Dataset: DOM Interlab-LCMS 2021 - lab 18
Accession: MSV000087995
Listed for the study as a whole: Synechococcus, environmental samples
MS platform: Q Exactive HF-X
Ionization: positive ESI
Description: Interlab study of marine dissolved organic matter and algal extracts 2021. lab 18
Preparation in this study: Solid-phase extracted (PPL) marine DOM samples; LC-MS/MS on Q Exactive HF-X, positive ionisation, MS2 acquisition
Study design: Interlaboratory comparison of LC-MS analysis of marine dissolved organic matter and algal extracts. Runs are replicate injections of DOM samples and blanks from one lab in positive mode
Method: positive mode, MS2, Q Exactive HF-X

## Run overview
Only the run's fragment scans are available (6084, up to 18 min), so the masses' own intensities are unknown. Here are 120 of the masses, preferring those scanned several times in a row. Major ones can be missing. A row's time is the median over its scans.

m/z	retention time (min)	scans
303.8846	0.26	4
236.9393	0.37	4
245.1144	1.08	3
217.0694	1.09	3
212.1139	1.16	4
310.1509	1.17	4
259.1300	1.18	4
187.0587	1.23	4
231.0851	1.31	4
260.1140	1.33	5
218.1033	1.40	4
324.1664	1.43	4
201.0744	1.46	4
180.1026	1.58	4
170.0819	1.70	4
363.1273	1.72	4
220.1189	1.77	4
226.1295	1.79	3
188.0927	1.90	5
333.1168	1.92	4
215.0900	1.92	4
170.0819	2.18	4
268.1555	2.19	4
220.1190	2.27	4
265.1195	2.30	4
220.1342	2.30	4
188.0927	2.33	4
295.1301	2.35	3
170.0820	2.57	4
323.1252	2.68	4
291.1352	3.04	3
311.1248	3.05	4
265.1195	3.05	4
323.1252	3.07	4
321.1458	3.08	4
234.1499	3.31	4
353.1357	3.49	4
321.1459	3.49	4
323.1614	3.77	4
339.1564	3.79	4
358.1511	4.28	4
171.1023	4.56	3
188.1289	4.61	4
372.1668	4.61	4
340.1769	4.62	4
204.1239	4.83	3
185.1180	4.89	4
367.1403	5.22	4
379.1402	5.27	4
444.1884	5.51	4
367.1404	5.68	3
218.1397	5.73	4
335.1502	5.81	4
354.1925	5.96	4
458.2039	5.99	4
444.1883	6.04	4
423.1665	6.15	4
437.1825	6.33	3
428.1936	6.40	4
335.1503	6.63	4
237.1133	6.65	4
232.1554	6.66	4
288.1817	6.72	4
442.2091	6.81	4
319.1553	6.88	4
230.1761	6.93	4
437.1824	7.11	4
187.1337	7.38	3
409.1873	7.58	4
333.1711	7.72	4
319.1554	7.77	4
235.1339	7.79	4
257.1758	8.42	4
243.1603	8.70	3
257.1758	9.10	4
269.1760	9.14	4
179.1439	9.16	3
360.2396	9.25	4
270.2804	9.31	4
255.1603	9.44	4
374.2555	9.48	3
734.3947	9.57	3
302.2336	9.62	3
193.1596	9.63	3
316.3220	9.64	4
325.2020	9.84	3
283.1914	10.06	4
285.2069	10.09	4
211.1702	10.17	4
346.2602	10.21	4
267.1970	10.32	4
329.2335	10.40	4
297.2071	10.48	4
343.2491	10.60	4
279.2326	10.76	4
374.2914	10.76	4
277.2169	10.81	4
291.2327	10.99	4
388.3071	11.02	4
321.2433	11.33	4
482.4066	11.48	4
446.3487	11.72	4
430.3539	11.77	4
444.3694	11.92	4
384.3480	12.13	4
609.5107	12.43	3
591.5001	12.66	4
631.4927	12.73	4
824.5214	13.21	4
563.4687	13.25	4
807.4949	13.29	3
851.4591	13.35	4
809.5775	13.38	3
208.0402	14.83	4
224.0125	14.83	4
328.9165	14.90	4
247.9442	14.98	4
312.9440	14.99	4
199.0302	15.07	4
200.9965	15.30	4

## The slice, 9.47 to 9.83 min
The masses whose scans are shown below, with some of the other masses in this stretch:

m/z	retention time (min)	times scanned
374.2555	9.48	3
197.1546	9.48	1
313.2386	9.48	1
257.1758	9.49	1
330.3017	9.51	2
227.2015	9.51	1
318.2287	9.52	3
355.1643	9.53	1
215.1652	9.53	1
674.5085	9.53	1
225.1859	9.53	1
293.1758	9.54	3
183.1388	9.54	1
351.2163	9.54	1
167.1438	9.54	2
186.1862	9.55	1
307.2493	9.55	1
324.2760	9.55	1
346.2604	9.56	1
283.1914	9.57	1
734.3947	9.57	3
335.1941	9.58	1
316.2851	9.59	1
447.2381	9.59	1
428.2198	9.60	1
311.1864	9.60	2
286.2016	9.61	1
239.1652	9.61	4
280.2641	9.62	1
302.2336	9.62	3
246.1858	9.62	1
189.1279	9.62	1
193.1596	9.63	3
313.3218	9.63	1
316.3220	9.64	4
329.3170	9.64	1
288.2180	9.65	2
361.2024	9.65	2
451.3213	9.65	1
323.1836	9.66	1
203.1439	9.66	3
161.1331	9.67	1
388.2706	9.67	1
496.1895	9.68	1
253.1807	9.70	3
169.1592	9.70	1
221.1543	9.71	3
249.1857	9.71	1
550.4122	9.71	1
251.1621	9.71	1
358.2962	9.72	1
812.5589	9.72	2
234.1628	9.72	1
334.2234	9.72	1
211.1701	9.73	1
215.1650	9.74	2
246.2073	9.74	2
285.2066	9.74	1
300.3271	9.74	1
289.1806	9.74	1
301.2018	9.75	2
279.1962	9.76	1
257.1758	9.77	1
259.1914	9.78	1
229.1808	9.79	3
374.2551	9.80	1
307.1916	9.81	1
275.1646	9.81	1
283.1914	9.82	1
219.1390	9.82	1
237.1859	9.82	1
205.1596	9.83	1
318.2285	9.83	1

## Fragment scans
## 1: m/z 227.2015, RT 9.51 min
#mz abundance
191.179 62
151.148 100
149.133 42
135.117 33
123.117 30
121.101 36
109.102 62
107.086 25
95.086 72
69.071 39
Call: Likely formula C14H26O2 ([M+H]+, ion C14H27O2+).
Peak assignments:
69.071 C5H9+
95.086 C7H11+
107.086 C8H11+
109.102 C8H13+
121.101 C9H13+
123.117 C9H15+
149.133 C11H17+
151.148 C11H19+
191.179 C14H23+

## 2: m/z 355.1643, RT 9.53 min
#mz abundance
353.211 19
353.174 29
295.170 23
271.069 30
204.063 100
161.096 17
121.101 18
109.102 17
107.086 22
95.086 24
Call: [M+Na]+ of C18H24N2O4, probably Isoxaben, CCC(C)(CC)c1cc(NC(=O)c2c(OC)cccc2OC)on1. Likely class: Benzene and substituted derivatives. A better scan would help confirm this.
Chance of each structure for C18H24N2O4 [M+Na]+:
Isoxaben, CCC(C)(CC)c1cc(NC(=O)c2c(OC)cccc2OC)on1 (86%)
something else (14%)
Peak assignments:
95.086 C7H11+
107.086 C8H11+
109.102 C8H13+
121.101 C9H13+
161.096 C11H13O+
204.063 C9H11NNaO3+
271.069 C12H12N2NaO4+

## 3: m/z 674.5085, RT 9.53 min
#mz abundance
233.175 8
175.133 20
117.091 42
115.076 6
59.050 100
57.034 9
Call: C33H68O12, seen as [M+NH4]+; assigned to PPG (11), CC(O)COC(C)COC(C)COC(C)COC(C)COC(C)COC(C)COC(C)COC(C)COC(C)COC(C)CO.
Chance of each structure for C33H68O12 [M+NH4]+:
PPG (11), CC(O)COC(C)COC(C)COC(C)COC(C)COC(C)COC(C)COC(C)COC(C)COC(C)COC(C)CO (92%)
something else (8%)
Peak assignments:
57.034 C3H5O+
59.050 C3H7O+
115.076 C6H11O2+
117.091 C6H13O2+
175.133 C9H19O3+
233.175 C12H25O4+

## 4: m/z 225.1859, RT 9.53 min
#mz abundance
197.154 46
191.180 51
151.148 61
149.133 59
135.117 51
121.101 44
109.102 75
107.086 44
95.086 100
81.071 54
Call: Composition C14H25O2+; not identified further.
Peak assignments:
81.071 C6H9+
95.086 C7H11+
107.086 C8H11+
109.102 C8H13+
121.101 C9H13+
135.117 C10H15+
149.133 C11H17+
151.148 C11H19+
197.154 C12H21O2+

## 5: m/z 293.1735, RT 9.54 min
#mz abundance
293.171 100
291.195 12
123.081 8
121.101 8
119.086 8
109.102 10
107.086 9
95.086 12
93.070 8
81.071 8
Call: Composition C15H26NaO4+; not identified further. Another ion of the same compound would help confirm this.
Peak assignments:
81.071 C6H9+
93.070 C7H9+
95.086 C7H11+
107.086 C8H11+
109.102 C8H13+
119.086 C9H11+
121.101 C9H13+
123.081 C8H11O+
293.171 C15H26NaO4+ precursor

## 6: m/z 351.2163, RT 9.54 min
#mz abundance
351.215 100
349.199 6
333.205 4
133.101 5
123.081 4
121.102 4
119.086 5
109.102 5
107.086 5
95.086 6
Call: Best ion formula, uncertain: C18H32NaO5+. Another ion of the same compound would help confirm this.
Peak assignments:
95.086 C7H11+
107.086 C8H11+
109.102 C8H13+
119.086 C9H11+
121.102 C9H13+
123.081 C8H11O+
133.101 C10H13+
333.205 C18H30NaO4+
351.215 C18H32NaO5+ precursor

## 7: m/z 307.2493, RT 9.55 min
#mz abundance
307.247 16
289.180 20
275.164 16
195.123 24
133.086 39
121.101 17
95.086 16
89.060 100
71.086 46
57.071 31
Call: Likely formula C16H34O5 ([M+H]+, ion C16H35O5+).
Chance of each structure for C16H34O5 [M+H]+:
CCCCCCCCOCCOCCOCCOCCO (13%)
something else (87%)
Peak assignments:
57.071 C4H9+
71.086 C5H11+
89.060 C4H9O2+
95.086 C7H11+
121.101 C9H13+
133.086 C6H13O3+
195.123 C8H19O5+
307.247 C16H35O5+ precursor

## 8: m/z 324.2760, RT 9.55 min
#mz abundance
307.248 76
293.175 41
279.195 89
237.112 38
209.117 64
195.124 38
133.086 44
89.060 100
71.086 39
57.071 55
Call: Appears at about the same time as scan 7, and the two masses fit one molecule, C16H34O5, as [M+H]+ there and [M+NH4]+ here. That would make the ion C16H38NO5+.
Chance of each structure for C16H34O5 [M+NH4]+:
CCCCCCCCOCCOCCOCCOCCO (46%)
something else (54%)
Peak assignments:
57.071 C4H9+
71.086 C5H11+
89.060 C4H9O2+
133.086 C6H13O3+
195.124 C8H19O5+
307.248 C16H35O5+

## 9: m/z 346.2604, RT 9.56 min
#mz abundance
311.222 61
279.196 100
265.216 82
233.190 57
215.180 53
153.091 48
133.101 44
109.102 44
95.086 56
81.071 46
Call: Best ion formula, uncertain: C18H36NO5+.
Peak assignments:
81.071 C6H9+
95.086 C7H11+
109.102 C8H13+
133.101 C10H13+
153.091 C9H13O2+
215.180 C16H23+
233.190 C16H25O+
265.216 C17H29O2+
279.196 C17H27O3+
311.222 C18H31O4+

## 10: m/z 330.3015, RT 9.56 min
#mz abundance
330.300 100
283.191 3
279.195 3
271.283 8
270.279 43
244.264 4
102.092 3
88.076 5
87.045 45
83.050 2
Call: Composition C19H40NO3+; not identified further.
Chance of each structure for C19H39NO3 [M+H]+:
CCCCCCCCCCCCCN(CCO)CCOC(C)=O (in silico) (14%)
something else (86%)
Peak assignments:
83.050 C5H7O+
87.045 C4H7O2+
88.076 C4H10NO+
102.092 C5H12NO+
244.264 C15H34NO+
270.279 C17H36NO+
330.300 C19H40NO3+ precursor

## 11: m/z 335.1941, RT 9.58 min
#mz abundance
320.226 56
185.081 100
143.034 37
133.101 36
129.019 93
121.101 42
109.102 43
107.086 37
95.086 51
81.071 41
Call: Fragments with one fitting formula: 133.101 C10H13+, 121.101 C9H13+, 109.102 C8H13+, 107.086 C8H11+, 95.086 C7H11+, 81.071 C6H9+. Formula: undetermined. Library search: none.

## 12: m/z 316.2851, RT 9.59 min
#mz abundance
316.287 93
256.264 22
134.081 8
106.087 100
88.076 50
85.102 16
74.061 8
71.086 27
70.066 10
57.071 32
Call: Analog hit: Thr-C14:0 | CCCCCCCCCCCCCC(=O)NC(C(=O)O)C(C)O | [M+H]+ | delta -13.9793 | +H2 -O. (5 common, 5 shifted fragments) So [M+H]+ of C18H37NO3. Treat the relationship as a lead only.
Peak assignments:
57.071 C4H9+
70.066 C4H8N+
71.086 C5H11+
74.061 C3H8NO+
85.102 C6H13+
88.076 C4H10NO+
106.087 C4H12NO2+
316.287 C18H38NO3+ precursor

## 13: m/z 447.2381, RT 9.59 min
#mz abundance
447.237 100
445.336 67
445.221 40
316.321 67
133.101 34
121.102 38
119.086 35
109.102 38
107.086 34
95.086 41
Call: Best ion formula, uncertain: C25H35O7+.
Peak assignments:
95.086 C7H11+
107.086 C8H11+
109.102 C8H13+
119.086 C9H11+
121.102 C9H13+
133.101 C10H13+
447.237 C25H35O7+ precursor

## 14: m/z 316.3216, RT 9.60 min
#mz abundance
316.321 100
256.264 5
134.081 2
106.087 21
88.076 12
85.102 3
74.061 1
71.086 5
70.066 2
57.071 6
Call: Composition C19H42NO2+; not identified further.
Peak assignments:
57.071 C4H9+
71.086 C5H11+
85.102 C6H13+
256.264 C16H34NO+
316.321 C19H42NO2+ precursor

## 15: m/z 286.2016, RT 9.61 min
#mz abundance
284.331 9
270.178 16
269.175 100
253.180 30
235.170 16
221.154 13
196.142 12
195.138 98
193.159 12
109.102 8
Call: Likely formula C15H24O4 ([M+NH4]+, ion C15H28NO4+).
Peak assignments:
109.102 C8H13+
193.159 C13H21O+
195.138 C12H19O2+
221.154 C14H21O2+
269.175 C15H25O4+

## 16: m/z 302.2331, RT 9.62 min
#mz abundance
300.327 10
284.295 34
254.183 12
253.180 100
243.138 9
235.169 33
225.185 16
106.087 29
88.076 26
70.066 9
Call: Composition C16H32NO4+; not identified further.
Peak assignments:
225.185 C14H25O2+
235.169 C15H23O2+
253.180 C15H25O3+

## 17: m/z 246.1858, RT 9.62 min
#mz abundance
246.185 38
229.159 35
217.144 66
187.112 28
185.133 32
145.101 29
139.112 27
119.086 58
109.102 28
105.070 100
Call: Best ion formula, uncertain: C16H24NO+.
Peak assignments:
105.070 C8H9+
109.102 C8H13+
119.086 C9H11+
139.112 C9H15O+
145.101 C11H13+
185.133 C14H17+
187.112 C13H15O+
229.159 C16H21O+
246.185 C16H24NO+ precursor

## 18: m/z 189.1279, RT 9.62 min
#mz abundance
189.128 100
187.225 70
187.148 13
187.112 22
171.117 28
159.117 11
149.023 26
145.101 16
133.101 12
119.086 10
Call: Composition C13H17O+; not identified further.

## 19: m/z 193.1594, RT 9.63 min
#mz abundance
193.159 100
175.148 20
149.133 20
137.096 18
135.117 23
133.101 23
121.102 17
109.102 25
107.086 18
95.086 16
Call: Composition C13H21O+; not identified further.
Peak assignments:
95.086 C7H11+
107.086 C8H11+
109.102 C8H13+
121.102 C9H13+
133.101 C10H13+
135.117 C10H15+
137.096 C9H13O+
149.133 C11H17+
175.148 C13H19+
193.159 C13H21O+ precursor

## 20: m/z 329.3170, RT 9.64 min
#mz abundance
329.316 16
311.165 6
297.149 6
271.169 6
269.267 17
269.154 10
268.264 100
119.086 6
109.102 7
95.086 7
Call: Likely formula C19H40N2O2 ([M+H]+, ion C19H41N2O2+).
Chance of each structure for C19H40N2O2 [M+H]+:
N,N-dimethyl-3-(tetradecanoylamino)propan-1-amine oxide, CCCCCCCCCCCCCC(=O)NCCC[N+](C)(C)[O-] (37%)
something else (63%)
Peak assignments:
95.086 C7H11+
109.102 C8H13+
119.086 C9H11+
268.264 C17H34NO+
329.316 C19H41N2O2+ precursor

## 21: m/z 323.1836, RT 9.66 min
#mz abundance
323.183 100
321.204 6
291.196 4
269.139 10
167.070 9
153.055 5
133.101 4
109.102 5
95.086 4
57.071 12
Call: Likely formula C16H28O5 ([M+Na]+, ion C16H28NaO5+). Another ion of the same compound would help confirm this.
Peak assignments:
57.071 C4H9+
95.086 C7H11+
109.102 C8H13+
133.101 C10H13+
153.055 C8H9O3+
167.070 C9H11O3+
323.183 C16H28NaO5+ precursor

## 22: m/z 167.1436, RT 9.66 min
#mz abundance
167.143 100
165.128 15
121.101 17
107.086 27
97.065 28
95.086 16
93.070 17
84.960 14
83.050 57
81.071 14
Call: Composition C11H19O+; not identified further.
Peak assignments:
81.071 C6H9+
83.050 C5H7O+
93.070 C7H9+
95.086 C7H11+
97.065 C6H9O+
107.086 C8H11+
121.101 C9H13+
167.143 C11H19O+ precursor

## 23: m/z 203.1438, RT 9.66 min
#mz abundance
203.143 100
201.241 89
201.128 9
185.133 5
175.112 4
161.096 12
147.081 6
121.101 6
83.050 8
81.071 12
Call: Best ion formula, uncertain: C14H19O+.

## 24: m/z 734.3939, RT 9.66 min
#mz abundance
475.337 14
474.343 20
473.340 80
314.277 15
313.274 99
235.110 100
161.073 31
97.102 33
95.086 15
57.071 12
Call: Fragments with one fitting formula: 97.102 C7H13+, 95.086 C7H11+, 57.071 C4H9+. Formula: undetermined. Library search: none.

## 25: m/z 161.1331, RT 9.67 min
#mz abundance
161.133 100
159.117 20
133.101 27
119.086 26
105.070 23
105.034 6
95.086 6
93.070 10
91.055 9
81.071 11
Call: Composition C12H17+; not identified further.
Peak assignments:
81.071 C6H9+
91.055 C7H7+
93.070 C7H9+
95.086 C7H11+
105.070 C8H9+
119.086 C9H11+
133.101 C10H13+
161.133 C12H17+ precursor

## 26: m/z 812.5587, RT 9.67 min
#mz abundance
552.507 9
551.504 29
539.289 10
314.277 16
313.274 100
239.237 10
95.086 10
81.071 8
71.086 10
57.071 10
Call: SQDG 16:0_16:0, C41H78O12S, [M+NH4]+; sulfoquinovosyldiacylglycerol by its class-specific fragments.
Peak assignments:
57.071 C4H9+
71.086 C5H11+
81.071 C6H9+
95.086 C7H11+
239.237 C16H31O+
313.274 C19H37O3+
539.289 C25H47O10S+
551.504 C35H67O4+

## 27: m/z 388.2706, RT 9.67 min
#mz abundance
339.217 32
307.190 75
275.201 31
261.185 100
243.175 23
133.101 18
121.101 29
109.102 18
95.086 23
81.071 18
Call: Likely formula C20H34O6 ([M+NH4]+, ion C20H38NO6+).
Peak assignments:
81.071 C6H9+
95.086 C7H11+
109.102 C8H13+
121.101 C9H13+
133.101 C10H13+
243.175 C17H23O+
261.185 C17H25O2+
275.201 C18H27O2+
307.190 C18H27O4+
339.217 C19H31O5+

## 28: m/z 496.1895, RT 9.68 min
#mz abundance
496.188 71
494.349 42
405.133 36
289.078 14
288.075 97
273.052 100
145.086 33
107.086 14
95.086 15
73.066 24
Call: Fragments with one fitting formula: 107.086 C8H11+, 95.086 C7H11+, 73.066 C4H9O+. Formula: undetermined. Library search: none.

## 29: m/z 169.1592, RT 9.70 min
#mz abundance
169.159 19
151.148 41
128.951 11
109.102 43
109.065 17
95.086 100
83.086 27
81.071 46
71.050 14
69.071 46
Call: Likely formula C11H20O ([M+H]+, ion C11H21O+).
Chance of each structure for C11H20O [M+H]+:
4,8-Dimethylnona-3,7-dien-2-ol, CC(C)=CCCC(C)=CC(C)O (9%)
5,7-dimethylnon-5-en-2-one, CCC(C)C=C(C)CCC(C)=O (7%)
6,8-dimethylnon-5-en-2-one, CC(=O)CCC=C(C)CC(C)C (6%)
5-methyldec-5-en-2-one, CCCCC=C(C)CCC(C)=O (6%)
something else (72%)
Peak assignments:
69.071 C5H9+
71.050 C4H7O+
81.071 C6H9+
83.086 C6H11+
95.086 C7H11+
109.102 C8H13+
151.148 C11H19+
169.159 C11H21O+ precursor

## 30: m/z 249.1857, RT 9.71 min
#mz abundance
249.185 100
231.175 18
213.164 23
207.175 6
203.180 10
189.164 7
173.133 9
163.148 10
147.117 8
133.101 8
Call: Composition C16H25O2+; not identified further.
Peak assignments:
133.101 C10H13+
147.117 C11H15+
163.148 C12H19+
173.133 C13H17+
189.164 C14H21+
203.180 C15H23+
207.175 C14H23O+
213.164 C16H21+
231.175 C16H23O+
249.185 C16H25O2+ precursor

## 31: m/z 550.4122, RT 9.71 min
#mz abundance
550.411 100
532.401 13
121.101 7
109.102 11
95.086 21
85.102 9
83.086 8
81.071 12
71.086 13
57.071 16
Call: Composition C32H56NO6+; not identified further.
Peak assignments:
57.071 C4H9+
71.086 C5H11+
81.071 C6H9+
83.086 C6H11+
85.102 C6H13+
95.086 C7H11+
109.102 C8H13+
121.101 C9H13+
532.401 C32H54NO5+
550.411 C32H56NO6+ precursor

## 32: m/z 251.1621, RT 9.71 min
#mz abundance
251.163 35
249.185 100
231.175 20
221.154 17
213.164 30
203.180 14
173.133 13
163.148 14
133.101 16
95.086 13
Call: Composition C13H24NaO3+; not identified further. Another ion of the same compound would help confirm this.

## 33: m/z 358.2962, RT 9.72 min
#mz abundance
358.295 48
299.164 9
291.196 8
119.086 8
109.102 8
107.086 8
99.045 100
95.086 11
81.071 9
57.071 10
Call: Best ion formula, uncertain: C20H40NO4+.
Peak assignments:
57.071 C4H9+
81.071 C6H9+
95.086 C7H11+
99.045 C5H7O2+
107.086 C8H11+
109.102 C8H13+
119.086 C9H11+
358.295 C20H40NO4+ precursor

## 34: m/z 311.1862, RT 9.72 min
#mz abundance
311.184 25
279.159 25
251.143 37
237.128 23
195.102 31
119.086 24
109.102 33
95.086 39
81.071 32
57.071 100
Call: Composition C17H27O5+; not identified further. Another ion of the same compound would help confirm this.
Peak assignments:
57.071 C4H9+
81.071 C6H9+
95.086 C7H11+
109.102 C8H13+
119.086 C9H11+
195.102 C11H15O3+
279.159 C16H23O4+
311.184 C17H27O5+ precursor

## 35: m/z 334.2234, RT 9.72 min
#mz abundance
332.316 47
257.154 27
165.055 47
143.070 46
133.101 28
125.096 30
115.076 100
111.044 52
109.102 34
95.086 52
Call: Best ion formula, uncertain: C16H32NO6+. This spectrum alone may not be enough to confirm it.
Peak assignments:
95.086 C7H11+
109.102 C8H13+
111.044 C6H7O2+
115.076 C6H11O2+
125.096 C8H13O+
133.101 C10H13+
143.070 C7H11O3+
165.055 C9H9O3+

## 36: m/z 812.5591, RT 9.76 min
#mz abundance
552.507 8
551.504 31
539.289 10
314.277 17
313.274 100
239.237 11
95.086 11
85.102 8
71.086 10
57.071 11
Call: Level 3: SQDG 16:0_16:0 | C41H78O12S | [M+NH4]+. Branching and the place of the chain on the backbone are not determined.
Peak assignments:
57.071 C4H9+
71.086 C5H11+
85.102 C6H13+
95.086 C7H11+
239.237 C16H31O+
313.274 C19H37O3+
539.289 C25H47O10S+
551.504 C35H67O4+

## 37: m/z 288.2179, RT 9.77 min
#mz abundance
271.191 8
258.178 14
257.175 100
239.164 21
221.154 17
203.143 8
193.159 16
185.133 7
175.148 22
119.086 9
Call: Composition C15H30NO4+; not identified further.
Peak assignments:
119.086 C9H11+
175.148 C13H19+
185.133 C14H17+
193.159 C13H21O+
203.143 C14H19O+
221.154 C14H21O2+
239.164 C14H23O3+
257.175 C14H25O4+
271.191 C15H27O4+

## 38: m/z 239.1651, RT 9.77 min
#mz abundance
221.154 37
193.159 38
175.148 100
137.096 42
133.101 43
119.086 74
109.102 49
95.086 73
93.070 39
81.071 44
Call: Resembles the [M+H-H2O]+ spectrum of Brassylic acid (O=C(O)CCCCCCCCCCCC(=O)O, m/z 227.1642); the precursor differs by +C. 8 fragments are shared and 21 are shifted. That gives C14H23O3+. The scaffold is a hypothesis.
Peak assignments:
81.071 C6H9+
93.070 C7H9+
95.086 C7H11+
109.102 C8H13+
119.086 C9H11+
133.101 C10H13+
137.096 C9H13O+
175.148 C13H19+
193.159 C13H21O+
221.154 C14H21O2+

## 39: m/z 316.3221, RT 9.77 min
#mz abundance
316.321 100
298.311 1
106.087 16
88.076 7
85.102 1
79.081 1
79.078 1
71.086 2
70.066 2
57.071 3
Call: Composition C19H42NO2+; not identified further.
Peak assignments:
57.071 C4H9+
71.086 C5H11+
85.102 C6H13+
298.311 C19H40NO+
316.321 C19H42NO2+ precursor

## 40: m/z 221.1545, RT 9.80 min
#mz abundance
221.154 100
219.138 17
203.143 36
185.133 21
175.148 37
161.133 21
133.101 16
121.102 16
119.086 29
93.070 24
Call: Composition C14H21O2+; not identified further.
Peak assignments:
93.070 C7H9+
119.086 C9H11+
121.102 C9H13+
133.101 C10H13+
161.133 C12H17+
175.148 C13H19+
185.133 C14H17+
203.143 C14H19O+
221.154 C14H21O2+ precursor

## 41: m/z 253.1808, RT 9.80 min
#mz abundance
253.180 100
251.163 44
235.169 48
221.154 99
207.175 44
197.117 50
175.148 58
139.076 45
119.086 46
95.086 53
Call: Composition C15H25O3+; not identified further.
Peak assignments:
95.086 C7H11+
119.086 C9H11+
139.076 C8H11O2+
175.148 C13H19+
197.117 C11H17O3+
207.175 C14H23O+
221.154 C14H21O2+
235.169 C15H23O2+
253.180 C15H25O3+ precursor

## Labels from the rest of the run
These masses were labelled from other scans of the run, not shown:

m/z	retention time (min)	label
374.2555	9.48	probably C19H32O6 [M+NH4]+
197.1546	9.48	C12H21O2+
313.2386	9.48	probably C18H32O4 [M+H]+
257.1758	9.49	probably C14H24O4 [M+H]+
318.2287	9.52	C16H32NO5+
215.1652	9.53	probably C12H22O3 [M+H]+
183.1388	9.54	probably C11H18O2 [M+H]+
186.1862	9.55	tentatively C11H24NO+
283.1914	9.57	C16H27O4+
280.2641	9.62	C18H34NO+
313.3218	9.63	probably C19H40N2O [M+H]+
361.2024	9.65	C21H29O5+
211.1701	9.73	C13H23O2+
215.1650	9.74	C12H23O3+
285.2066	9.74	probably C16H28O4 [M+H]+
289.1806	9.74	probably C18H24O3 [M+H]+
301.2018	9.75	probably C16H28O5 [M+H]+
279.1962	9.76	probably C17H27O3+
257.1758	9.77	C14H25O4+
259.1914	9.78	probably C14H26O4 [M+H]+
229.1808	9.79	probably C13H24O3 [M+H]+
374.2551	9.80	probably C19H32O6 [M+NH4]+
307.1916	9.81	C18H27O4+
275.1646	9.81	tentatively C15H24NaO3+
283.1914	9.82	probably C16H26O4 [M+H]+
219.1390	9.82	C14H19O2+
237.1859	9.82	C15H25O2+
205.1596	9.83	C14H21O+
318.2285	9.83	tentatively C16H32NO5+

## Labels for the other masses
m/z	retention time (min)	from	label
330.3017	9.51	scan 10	C19H40NO3+
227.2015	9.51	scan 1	probably C14H26O2 [M+H]+
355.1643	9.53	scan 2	likely Isoxaben, C18H24N2O4 [M+Na]+
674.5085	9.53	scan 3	PPG (11), C33H68O12 [M+NH4]+, usually a lab contaminant
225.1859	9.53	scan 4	C14H25O2+
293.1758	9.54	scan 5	probably C15H26NaO4+
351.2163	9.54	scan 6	tentatively C18H32NaO5+
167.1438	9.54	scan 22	C11H19O+
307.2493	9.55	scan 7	probably C16H34O5 [M+H]+
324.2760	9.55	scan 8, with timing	probably [M+NH4]+ of the molecule that gives 307.2493 (C16H34O5)
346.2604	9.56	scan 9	tentatively C18H36NO5+
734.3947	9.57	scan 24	unknown
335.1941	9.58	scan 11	unknown
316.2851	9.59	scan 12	probably C18H37NO3 [M+H]+
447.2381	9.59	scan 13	tentatively C25H35O7+
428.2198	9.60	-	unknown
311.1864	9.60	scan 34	probably C17H27O5+
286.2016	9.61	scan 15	probably C15H24O4 [M+NH4]+
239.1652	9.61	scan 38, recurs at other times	C14H23O3+ (perhaps background, or a peak's tail)
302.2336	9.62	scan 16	C16H32NO4+
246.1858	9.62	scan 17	tentatively C16H24NO+
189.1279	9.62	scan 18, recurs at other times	probably C13H17O+ (perhaps background, or a peak's tail)
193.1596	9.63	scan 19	C13H21O+
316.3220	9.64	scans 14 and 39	C19H42NO2+
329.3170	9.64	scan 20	probably C19H40N2O2 [M+H]+
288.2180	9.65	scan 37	C15H30NO4+
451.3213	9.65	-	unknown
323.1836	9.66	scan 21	probably C16H28O5 [M+Na]+
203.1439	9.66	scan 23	tentatively C14H19O+
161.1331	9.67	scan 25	C12H17+
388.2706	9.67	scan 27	probably C20H34O6 [M+NH4]+
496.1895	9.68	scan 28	unknown
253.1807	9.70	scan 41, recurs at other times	C15H25O3+ (perhaps background, or a peak's tail)
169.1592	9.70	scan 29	probably C11H20O [M+H]+
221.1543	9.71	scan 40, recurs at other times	C14H21O2+ (perhaps background, or a peak's tail)
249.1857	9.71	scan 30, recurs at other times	C16H25O2+ (perhaps background, or a peak's tail)
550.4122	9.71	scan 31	C32H56NO6+
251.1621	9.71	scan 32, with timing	probably [M+Na]+ of the molecule that gives 229.1808 (C13H24O3)
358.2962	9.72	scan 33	tentatively C20H40NO4+
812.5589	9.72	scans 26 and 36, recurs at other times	SQDG 16:0_16:0, C41H78O12S [M+NH4]+ (perhaps background, or a peak's tail)
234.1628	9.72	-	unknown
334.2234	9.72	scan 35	tentatively C16H32NO6+
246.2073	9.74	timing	probably [M+NH4]+ of the molecule that gives 229.1808 (C13H24O3)
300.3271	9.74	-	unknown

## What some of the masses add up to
- At 9.55 min, 2 masses probably come from one molecule, C16H34O5: 307.2493 [M+H]+ and 324.2760 [M+NH4]+.
- At 9.79 min, 3 masses probably come from one molecule, C13H24O3: 229.1808 [M+H]+, 251.1621 [M+Na]+ and 246.2073 [M+NH4]+.